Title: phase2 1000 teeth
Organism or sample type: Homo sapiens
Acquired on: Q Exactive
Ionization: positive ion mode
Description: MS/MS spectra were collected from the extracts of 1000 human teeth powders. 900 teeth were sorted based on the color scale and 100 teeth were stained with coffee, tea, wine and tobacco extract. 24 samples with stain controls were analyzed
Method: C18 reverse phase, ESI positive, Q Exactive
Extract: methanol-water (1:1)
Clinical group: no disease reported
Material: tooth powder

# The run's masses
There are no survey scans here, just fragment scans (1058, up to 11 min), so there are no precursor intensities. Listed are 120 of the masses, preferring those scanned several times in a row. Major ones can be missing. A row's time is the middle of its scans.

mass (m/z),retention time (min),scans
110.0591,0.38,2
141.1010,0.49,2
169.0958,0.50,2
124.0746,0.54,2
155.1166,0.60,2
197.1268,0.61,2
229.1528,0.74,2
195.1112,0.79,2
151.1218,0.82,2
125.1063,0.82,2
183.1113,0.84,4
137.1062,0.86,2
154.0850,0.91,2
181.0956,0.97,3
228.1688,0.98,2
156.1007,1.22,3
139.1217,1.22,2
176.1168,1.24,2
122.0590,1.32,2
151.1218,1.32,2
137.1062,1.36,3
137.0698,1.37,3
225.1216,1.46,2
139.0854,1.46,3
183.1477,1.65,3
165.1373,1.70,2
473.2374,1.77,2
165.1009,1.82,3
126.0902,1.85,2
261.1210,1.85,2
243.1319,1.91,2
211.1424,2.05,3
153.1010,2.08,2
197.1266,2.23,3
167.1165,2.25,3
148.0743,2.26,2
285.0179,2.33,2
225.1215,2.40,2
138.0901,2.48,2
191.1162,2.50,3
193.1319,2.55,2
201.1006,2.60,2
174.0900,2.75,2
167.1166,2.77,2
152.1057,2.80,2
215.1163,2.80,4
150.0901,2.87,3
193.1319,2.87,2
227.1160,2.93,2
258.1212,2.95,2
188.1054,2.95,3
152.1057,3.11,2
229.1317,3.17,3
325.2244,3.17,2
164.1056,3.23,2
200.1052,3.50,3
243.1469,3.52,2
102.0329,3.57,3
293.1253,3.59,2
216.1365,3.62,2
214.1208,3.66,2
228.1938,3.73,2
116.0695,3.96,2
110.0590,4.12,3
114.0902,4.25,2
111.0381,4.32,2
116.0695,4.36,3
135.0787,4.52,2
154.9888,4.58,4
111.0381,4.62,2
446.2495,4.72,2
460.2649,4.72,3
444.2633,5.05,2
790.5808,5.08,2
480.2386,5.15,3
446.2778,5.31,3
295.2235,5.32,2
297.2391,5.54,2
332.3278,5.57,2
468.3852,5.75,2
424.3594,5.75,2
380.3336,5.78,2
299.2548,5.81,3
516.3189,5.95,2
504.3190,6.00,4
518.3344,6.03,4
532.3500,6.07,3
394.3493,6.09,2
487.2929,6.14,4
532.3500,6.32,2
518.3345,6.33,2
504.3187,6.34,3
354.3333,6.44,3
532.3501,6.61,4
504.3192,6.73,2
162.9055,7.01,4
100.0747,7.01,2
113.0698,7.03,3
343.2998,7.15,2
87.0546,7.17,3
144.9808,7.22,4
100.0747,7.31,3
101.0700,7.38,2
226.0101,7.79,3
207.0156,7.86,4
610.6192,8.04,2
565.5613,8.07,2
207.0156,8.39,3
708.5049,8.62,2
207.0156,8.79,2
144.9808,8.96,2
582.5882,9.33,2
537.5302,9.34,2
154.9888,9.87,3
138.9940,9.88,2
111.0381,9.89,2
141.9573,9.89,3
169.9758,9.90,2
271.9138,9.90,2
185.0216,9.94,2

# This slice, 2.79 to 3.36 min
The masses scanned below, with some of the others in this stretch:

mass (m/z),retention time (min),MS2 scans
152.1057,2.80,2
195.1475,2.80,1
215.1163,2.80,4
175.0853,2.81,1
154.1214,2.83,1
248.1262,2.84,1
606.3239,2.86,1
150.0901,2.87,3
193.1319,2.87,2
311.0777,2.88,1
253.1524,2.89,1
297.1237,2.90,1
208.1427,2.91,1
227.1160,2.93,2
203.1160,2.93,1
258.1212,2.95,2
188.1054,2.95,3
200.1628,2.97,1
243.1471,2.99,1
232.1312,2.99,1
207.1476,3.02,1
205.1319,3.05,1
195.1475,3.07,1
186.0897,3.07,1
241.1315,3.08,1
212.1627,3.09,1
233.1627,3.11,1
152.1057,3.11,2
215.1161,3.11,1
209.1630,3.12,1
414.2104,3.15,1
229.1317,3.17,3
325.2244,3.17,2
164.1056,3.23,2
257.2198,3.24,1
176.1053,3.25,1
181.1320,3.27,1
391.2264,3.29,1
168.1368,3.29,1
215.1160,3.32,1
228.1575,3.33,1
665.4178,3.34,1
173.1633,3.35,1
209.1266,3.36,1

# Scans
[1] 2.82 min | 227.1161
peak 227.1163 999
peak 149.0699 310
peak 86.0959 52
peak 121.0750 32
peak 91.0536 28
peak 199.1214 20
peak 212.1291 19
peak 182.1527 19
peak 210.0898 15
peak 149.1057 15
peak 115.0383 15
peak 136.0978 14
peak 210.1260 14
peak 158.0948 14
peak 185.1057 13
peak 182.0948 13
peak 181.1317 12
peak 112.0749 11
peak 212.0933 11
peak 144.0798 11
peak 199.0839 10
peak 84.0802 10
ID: Assigned product ions: 199.1214 C13H15N2+, 149.0699 C8H9N2O+, 121.0750 C7H9N2+, 91.0536 C7H7+. Best ion formula, uncertain: C14H15N2O+.

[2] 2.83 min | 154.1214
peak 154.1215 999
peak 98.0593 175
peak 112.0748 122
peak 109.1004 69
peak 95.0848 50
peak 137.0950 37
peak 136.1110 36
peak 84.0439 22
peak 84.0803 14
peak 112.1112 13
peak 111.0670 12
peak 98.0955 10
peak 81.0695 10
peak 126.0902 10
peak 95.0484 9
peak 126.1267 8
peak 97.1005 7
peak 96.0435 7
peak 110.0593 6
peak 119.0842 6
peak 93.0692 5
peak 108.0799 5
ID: Peaks explained: 112.0748 C6H10NO+, 98.0593 C5H8NO+. The ion is C9H16NO+.

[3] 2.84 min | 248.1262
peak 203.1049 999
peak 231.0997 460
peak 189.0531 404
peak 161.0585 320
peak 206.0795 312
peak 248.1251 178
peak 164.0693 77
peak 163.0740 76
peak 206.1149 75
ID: Peaks explained: 231.0997 C14H15O3+, 206.0795 C11H12NO3+, 203.1049 C13H15O2+, 189.0531 C11H9O3+, 164.0693 C9H10NO2+, 161.0585 C10H9O2+. The ion is C14H18NO3+.

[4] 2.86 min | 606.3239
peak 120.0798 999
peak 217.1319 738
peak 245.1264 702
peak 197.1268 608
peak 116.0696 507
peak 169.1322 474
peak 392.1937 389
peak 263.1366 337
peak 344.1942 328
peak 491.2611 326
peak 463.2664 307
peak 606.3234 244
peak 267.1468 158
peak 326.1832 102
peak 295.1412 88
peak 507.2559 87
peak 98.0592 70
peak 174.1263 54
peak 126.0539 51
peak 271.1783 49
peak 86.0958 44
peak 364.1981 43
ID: Fragment formulas: 245.1264 C14H17N2O2+, 217.1319 C13H17N2O+, 197.1268 C10H17N2O2+, 169.1322 C9H17N2O+, 120.0798 C8H10N+, 116.0696 C5H10NO2+. Likely formula C33H43N5O6 ([M+H]+, ion C33H44N5O6+). Class: Polypeptides.
Structure candidates for C33H43N5O6 [M+H]+, most likely first:
CC(C)C(N)C(=O)N1CCCC1C(=O)NC(Cc1ccccc1)C(=O)NC(Cc1ccccc1)C(=O)N1CCCC1C(=O)O (in silico): 22%
other: 78%

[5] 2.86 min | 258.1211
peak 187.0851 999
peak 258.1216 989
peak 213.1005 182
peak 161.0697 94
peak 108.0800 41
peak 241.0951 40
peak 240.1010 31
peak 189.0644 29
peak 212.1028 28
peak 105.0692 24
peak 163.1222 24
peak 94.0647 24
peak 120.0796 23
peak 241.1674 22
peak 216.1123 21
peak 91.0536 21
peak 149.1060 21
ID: Assigned product ions: 213.1005 C13H13N2O+, 187.0851 C11H11N2O+, 161.0697 C9H9N2O+, 108.0800 C7H10N+. Likely formula C14H15N3O2 ([M+H]+, ion C14H16N3O2+).

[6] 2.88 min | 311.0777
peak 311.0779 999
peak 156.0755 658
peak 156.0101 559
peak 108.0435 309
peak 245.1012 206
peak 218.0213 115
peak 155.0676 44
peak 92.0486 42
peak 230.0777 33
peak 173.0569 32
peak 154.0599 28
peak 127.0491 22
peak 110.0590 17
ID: Assigned ions: 245.1012 C12H13N4O2+, 156.0755 C6H10N3O2+, 156.0101 C6H6NO2S+, 108.0435 C6H6NO+. Likely Sulfadimethoxine, COc1cc(NS(=O)(=O)c2ccc(N)cc2)nc(OC)n1 (C12H14N4O4S, [M+H]+). Class: Benzene and substituted derivatives.
Structure candidates for C12H14N4O4S [M+H]+, most likely first:
Sulfadimethoxine, COc1cc(NS(=O)(=O)c2ccc(N)cc2)nc(OC)n1: 79%
sulphamoprine, COc1cc(OC)nc(NS(=O)(=O)c2ccc(N)cc2)n1: 9%
Sulfadoxine, COc1ncnc(NS(=O)(=O)c2ccc(N)cc2)c1OC: 5%
other: 7%

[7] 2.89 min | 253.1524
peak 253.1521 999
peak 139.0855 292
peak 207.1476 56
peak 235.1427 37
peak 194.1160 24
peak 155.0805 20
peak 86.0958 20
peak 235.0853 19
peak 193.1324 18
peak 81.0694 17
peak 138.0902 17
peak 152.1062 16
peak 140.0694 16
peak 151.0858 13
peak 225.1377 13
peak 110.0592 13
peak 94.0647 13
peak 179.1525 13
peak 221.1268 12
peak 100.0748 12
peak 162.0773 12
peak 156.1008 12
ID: The ion is C13H21N2O3+.

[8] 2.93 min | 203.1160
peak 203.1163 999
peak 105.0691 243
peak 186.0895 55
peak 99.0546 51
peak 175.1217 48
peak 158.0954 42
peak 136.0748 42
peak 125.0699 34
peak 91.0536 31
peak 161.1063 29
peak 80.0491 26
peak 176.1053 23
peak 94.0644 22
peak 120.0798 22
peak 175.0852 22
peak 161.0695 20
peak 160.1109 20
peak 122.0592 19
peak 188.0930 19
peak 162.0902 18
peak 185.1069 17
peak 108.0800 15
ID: Fragments: 186.0895 C12H12NO+, 175.1217 C11H15N2+, 105.0691 C8H9+, 99.0546 C4H7N2O+. The ion is C12H15N2O+.

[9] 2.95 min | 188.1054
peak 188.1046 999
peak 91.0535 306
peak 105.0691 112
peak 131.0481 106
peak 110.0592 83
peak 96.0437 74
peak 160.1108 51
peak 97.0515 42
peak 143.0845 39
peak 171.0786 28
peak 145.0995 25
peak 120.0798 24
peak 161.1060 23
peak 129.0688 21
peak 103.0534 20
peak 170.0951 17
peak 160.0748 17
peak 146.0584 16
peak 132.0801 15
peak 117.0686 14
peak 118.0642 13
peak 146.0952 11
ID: The ion is C12H14NO+.

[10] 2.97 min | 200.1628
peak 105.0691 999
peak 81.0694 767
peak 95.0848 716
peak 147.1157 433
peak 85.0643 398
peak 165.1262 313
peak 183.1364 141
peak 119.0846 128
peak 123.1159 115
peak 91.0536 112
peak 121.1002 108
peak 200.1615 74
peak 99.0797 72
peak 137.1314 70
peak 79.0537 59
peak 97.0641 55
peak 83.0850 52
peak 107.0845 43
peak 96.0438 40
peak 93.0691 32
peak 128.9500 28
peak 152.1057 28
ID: Fragments: 147.1157 C11H15+, 105.0691 C8H9+, 95.0848 C7H11+, 81.0694 C6H9+. The ion is C11H22NO2+.

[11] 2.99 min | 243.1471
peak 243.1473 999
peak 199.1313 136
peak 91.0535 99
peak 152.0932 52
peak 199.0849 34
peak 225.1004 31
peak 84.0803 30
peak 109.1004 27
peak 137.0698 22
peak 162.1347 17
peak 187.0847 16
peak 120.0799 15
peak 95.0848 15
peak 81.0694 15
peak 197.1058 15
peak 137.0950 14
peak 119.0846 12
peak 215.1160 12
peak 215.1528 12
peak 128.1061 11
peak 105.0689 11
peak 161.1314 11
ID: Losses from the precursor: C2H6O to 197.1058, C4H8 to 187.0847. Assigned product ions: 199.0849 C12H11N2O+, 187.0847 C11H11N2O+, 137.0698 C7H9N2O+, 109.1004 C8H13+, 91.0535 C7H7+, 84.0803 C5H10N+. Likely formula C15H18N2O ([M+H]+, ion C15H19N2O+).

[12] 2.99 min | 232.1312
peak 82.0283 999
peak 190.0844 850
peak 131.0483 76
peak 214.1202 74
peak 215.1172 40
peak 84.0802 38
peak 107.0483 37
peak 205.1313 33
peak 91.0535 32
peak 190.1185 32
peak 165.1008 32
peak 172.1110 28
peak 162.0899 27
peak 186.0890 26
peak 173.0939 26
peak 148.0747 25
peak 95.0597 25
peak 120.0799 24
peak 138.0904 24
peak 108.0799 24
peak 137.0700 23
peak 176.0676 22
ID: The ion is C14H18NO2+.

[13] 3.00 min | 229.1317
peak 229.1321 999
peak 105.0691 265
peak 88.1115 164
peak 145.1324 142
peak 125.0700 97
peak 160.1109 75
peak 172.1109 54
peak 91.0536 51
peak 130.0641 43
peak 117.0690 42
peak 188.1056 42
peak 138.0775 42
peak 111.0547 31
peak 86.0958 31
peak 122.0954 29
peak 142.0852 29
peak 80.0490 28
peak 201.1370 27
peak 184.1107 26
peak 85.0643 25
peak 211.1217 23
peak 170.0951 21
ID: The ion is C14H17N2O+.

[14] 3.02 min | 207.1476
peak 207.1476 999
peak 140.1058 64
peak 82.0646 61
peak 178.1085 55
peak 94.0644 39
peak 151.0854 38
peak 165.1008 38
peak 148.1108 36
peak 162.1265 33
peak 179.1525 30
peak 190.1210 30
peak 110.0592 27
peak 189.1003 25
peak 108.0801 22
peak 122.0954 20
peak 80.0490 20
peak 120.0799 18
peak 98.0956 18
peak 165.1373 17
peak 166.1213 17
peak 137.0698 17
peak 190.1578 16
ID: Likely formula C12H18N2O ([M+H]+, ion C12H19N2O+).

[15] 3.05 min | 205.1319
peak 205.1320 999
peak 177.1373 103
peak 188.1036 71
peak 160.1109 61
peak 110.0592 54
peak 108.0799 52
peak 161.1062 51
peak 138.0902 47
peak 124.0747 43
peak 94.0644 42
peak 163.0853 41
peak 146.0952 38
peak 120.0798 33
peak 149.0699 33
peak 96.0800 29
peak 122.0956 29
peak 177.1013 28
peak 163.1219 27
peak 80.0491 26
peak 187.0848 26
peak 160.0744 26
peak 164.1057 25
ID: The ion is C12H17N2O+.

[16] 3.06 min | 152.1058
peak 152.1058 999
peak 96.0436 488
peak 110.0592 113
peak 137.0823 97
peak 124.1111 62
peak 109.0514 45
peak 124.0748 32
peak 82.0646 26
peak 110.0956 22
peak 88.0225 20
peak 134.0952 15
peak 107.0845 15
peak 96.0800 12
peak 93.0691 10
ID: Peaks explained: 124.1111 C8H14N+, 124.0748 C7H10NO+, 110.0592 C6H8NO+, 96.0436 C5H6NO+. The ion is C9H14NO+.

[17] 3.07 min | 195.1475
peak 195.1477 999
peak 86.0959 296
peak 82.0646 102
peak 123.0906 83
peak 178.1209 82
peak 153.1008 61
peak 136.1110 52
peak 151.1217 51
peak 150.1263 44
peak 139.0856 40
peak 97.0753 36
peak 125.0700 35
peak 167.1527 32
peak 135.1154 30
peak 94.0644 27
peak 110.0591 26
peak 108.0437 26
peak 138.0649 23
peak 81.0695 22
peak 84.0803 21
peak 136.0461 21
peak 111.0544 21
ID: Fragment formulas: 178.1209 C11H16NO+, 153.1008 C8H13N2O+, 136.1110 C9H14N+, 123.0906 C7H11N2+, 86.0959 C5H12N+, 82.0646 C5H8N+. Best ion formula, uncertain: C11H19N2O+.

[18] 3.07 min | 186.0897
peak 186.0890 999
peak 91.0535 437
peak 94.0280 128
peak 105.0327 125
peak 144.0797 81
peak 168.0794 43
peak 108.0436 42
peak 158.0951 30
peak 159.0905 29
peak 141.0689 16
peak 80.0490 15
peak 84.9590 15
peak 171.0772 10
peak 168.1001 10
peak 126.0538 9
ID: Fragment formulas: 105.0327 C7H5O+, 94.0280 C5H4NO+, 91.0535 C7H7+. Likely formula C12H11NO ([M+H]+, ion C12H12NO+).
Structure candidates for C12H11NO [M+H]+, most likely first:
2-phenyl-1-(1H-pyrrol-2-yl)ethanone, O=C(Cc1ccccc1)c1ccc[nH]1: 17%
other: 83%

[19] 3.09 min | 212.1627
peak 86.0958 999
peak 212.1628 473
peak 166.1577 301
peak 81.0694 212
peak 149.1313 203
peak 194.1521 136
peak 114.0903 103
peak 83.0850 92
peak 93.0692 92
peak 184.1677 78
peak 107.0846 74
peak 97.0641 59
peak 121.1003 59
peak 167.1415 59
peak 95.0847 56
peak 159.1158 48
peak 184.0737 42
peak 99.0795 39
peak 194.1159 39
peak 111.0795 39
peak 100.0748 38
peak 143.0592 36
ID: The ion is C12H22NO2+.

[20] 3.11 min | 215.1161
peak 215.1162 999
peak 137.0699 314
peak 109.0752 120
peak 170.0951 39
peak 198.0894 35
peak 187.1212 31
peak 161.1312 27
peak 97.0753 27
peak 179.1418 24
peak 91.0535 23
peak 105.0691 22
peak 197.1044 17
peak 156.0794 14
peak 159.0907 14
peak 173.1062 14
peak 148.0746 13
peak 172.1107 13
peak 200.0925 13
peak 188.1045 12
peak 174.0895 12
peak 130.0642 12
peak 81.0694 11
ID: Fragments: 198.0894 C13H12NO+, 187.1212 C12H15N2+, 170.0951 C12H12N+, 137.0699 C7H9N2O+, 109.0752 C6H9N2+, 97.0753 C5H9N2+. Likely formula C13H14N2O ([M+H]+, ion C13H15N2O+).
Structure candidates for C13H14N2O [M+H]+, most likely first:
Butrepyrazinone, Cc1nc(Cc2ccccc2)c(=O)[nH]c1C: 36%
6-benzyl-3,5-dimethyl-1H-pyrazin-2-one, Cc1nc(C)c(=O)[nH]c1Cc1ccccc1: 4%
other: 60%

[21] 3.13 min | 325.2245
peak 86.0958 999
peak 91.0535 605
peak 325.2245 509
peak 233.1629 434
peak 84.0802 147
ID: [M]+ of Denatonium (C21H29N2O); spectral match. Cc1cccc(C)c1NC(=O)C[N+](CC)(CC)Cc1ccccc1. Compound class: Organic acids and derivatives / Carboxylic acids and derivatives.

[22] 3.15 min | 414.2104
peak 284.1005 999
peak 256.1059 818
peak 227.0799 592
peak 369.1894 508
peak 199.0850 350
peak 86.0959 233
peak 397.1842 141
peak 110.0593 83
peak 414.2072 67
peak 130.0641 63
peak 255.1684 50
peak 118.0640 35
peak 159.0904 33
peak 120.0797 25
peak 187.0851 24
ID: Fragments: 369.1894 C20H25N4O3+, 284.1005 C15H14N3O3+, 256.1059 C14H14N3O2+, 227.0799 C13H11N2O2+. The ion is C21H28N5O4+. Class: Carboxylic acids and derivatives.

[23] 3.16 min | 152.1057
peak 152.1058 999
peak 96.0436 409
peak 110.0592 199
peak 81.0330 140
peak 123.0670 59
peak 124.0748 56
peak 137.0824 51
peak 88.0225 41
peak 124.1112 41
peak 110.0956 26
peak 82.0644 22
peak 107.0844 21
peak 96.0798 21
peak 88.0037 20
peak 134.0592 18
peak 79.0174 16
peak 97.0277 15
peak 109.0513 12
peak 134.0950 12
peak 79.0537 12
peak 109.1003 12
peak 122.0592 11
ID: Likely formula C9H13NO ([M+H]+, ion C9H14NO+).

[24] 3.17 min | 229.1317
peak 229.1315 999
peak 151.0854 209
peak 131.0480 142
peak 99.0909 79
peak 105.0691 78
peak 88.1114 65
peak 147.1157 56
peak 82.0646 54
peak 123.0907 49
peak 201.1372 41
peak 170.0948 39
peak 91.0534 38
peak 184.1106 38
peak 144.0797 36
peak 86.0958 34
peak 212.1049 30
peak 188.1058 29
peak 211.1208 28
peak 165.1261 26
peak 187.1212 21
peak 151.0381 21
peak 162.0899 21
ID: Likely formula C14H16N2O ([M+H]+, ion C14H17N2O+).

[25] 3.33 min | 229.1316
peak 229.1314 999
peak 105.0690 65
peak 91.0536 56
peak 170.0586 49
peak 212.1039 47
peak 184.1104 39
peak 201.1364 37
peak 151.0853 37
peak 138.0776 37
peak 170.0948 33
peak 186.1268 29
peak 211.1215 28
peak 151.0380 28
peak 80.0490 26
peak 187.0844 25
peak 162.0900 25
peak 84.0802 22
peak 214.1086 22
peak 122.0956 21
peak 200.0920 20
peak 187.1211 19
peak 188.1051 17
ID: Assigned product ions: 105.0690 C8H9+, 91.0536 C7H7+. Likely formula C14H16N2O ([M+H]+, ion C14H17N2O+).

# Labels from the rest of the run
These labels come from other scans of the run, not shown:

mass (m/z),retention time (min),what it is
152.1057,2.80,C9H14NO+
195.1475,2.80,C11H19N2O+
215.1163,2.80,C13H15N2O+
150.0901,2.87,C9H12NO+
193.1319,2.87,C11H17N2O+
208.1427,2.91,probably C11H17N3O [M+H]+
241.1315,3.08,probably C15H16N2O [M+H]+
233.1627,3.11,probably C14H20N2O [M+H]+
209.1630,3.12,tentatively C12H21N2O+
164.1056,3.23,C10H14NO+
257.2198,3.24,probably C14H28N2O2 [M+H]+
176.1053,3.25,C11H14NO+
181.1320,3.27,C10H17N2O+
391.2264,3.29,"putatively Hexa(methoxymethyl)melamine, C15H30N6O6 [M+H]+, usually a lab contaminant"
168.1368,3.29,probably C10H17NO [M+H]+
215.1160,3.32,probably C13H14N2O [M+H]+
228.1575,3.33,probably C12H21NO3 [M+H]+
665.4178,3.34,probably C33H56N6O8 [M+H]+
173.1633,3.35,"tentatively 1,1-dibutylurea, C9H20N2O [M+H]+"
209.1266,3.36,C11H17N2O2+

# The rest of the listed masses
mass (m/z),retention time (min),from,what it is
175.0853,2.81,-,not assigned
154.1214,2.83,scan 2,C9H16NO+
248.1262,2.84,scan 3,C14H18NO3+
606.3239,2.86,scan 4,probably C33H43N5O6 [M+H]+
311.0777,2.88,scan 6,"likely Sulfadimethoxine, C12H14N4O4S [M+H]+, often an added standard"
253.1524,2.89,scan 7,C13H21N2O3+
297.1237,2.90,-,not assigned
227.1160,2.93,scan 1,tentatively C14H15N2O+
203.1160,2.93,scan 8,C12H15N2O+
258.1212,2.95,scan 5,probably C14H15N3O2 [M+H]+
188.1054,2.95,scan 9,C12H14NO+
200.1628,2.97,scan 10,C11H22NO2+
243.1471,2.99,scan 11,probably C15H18N2O [M+H]+
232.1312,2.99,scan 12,C14H18NO2+
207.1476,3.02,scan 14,probably C12H18N2O [M+H]+
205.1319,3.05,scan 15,C12H17N2O+
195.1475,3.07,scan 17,tentatively C11H19N2O+
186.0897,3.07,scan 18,probably C12H11NO [M+H]+
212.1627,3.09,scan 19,C12H22NO2+
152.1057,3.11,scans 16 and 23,probably C9H13NO [M+H]+
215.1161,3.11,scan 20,probably C13H14N2O [M+H]+
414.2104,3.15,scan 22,C21H28N5O4+
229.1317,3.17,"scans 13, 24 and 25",probably C14H16N2O [M+H]+
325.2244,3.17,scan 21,"putatively Denatonium, C21H29N2O [M]+, usually a lab contaminant"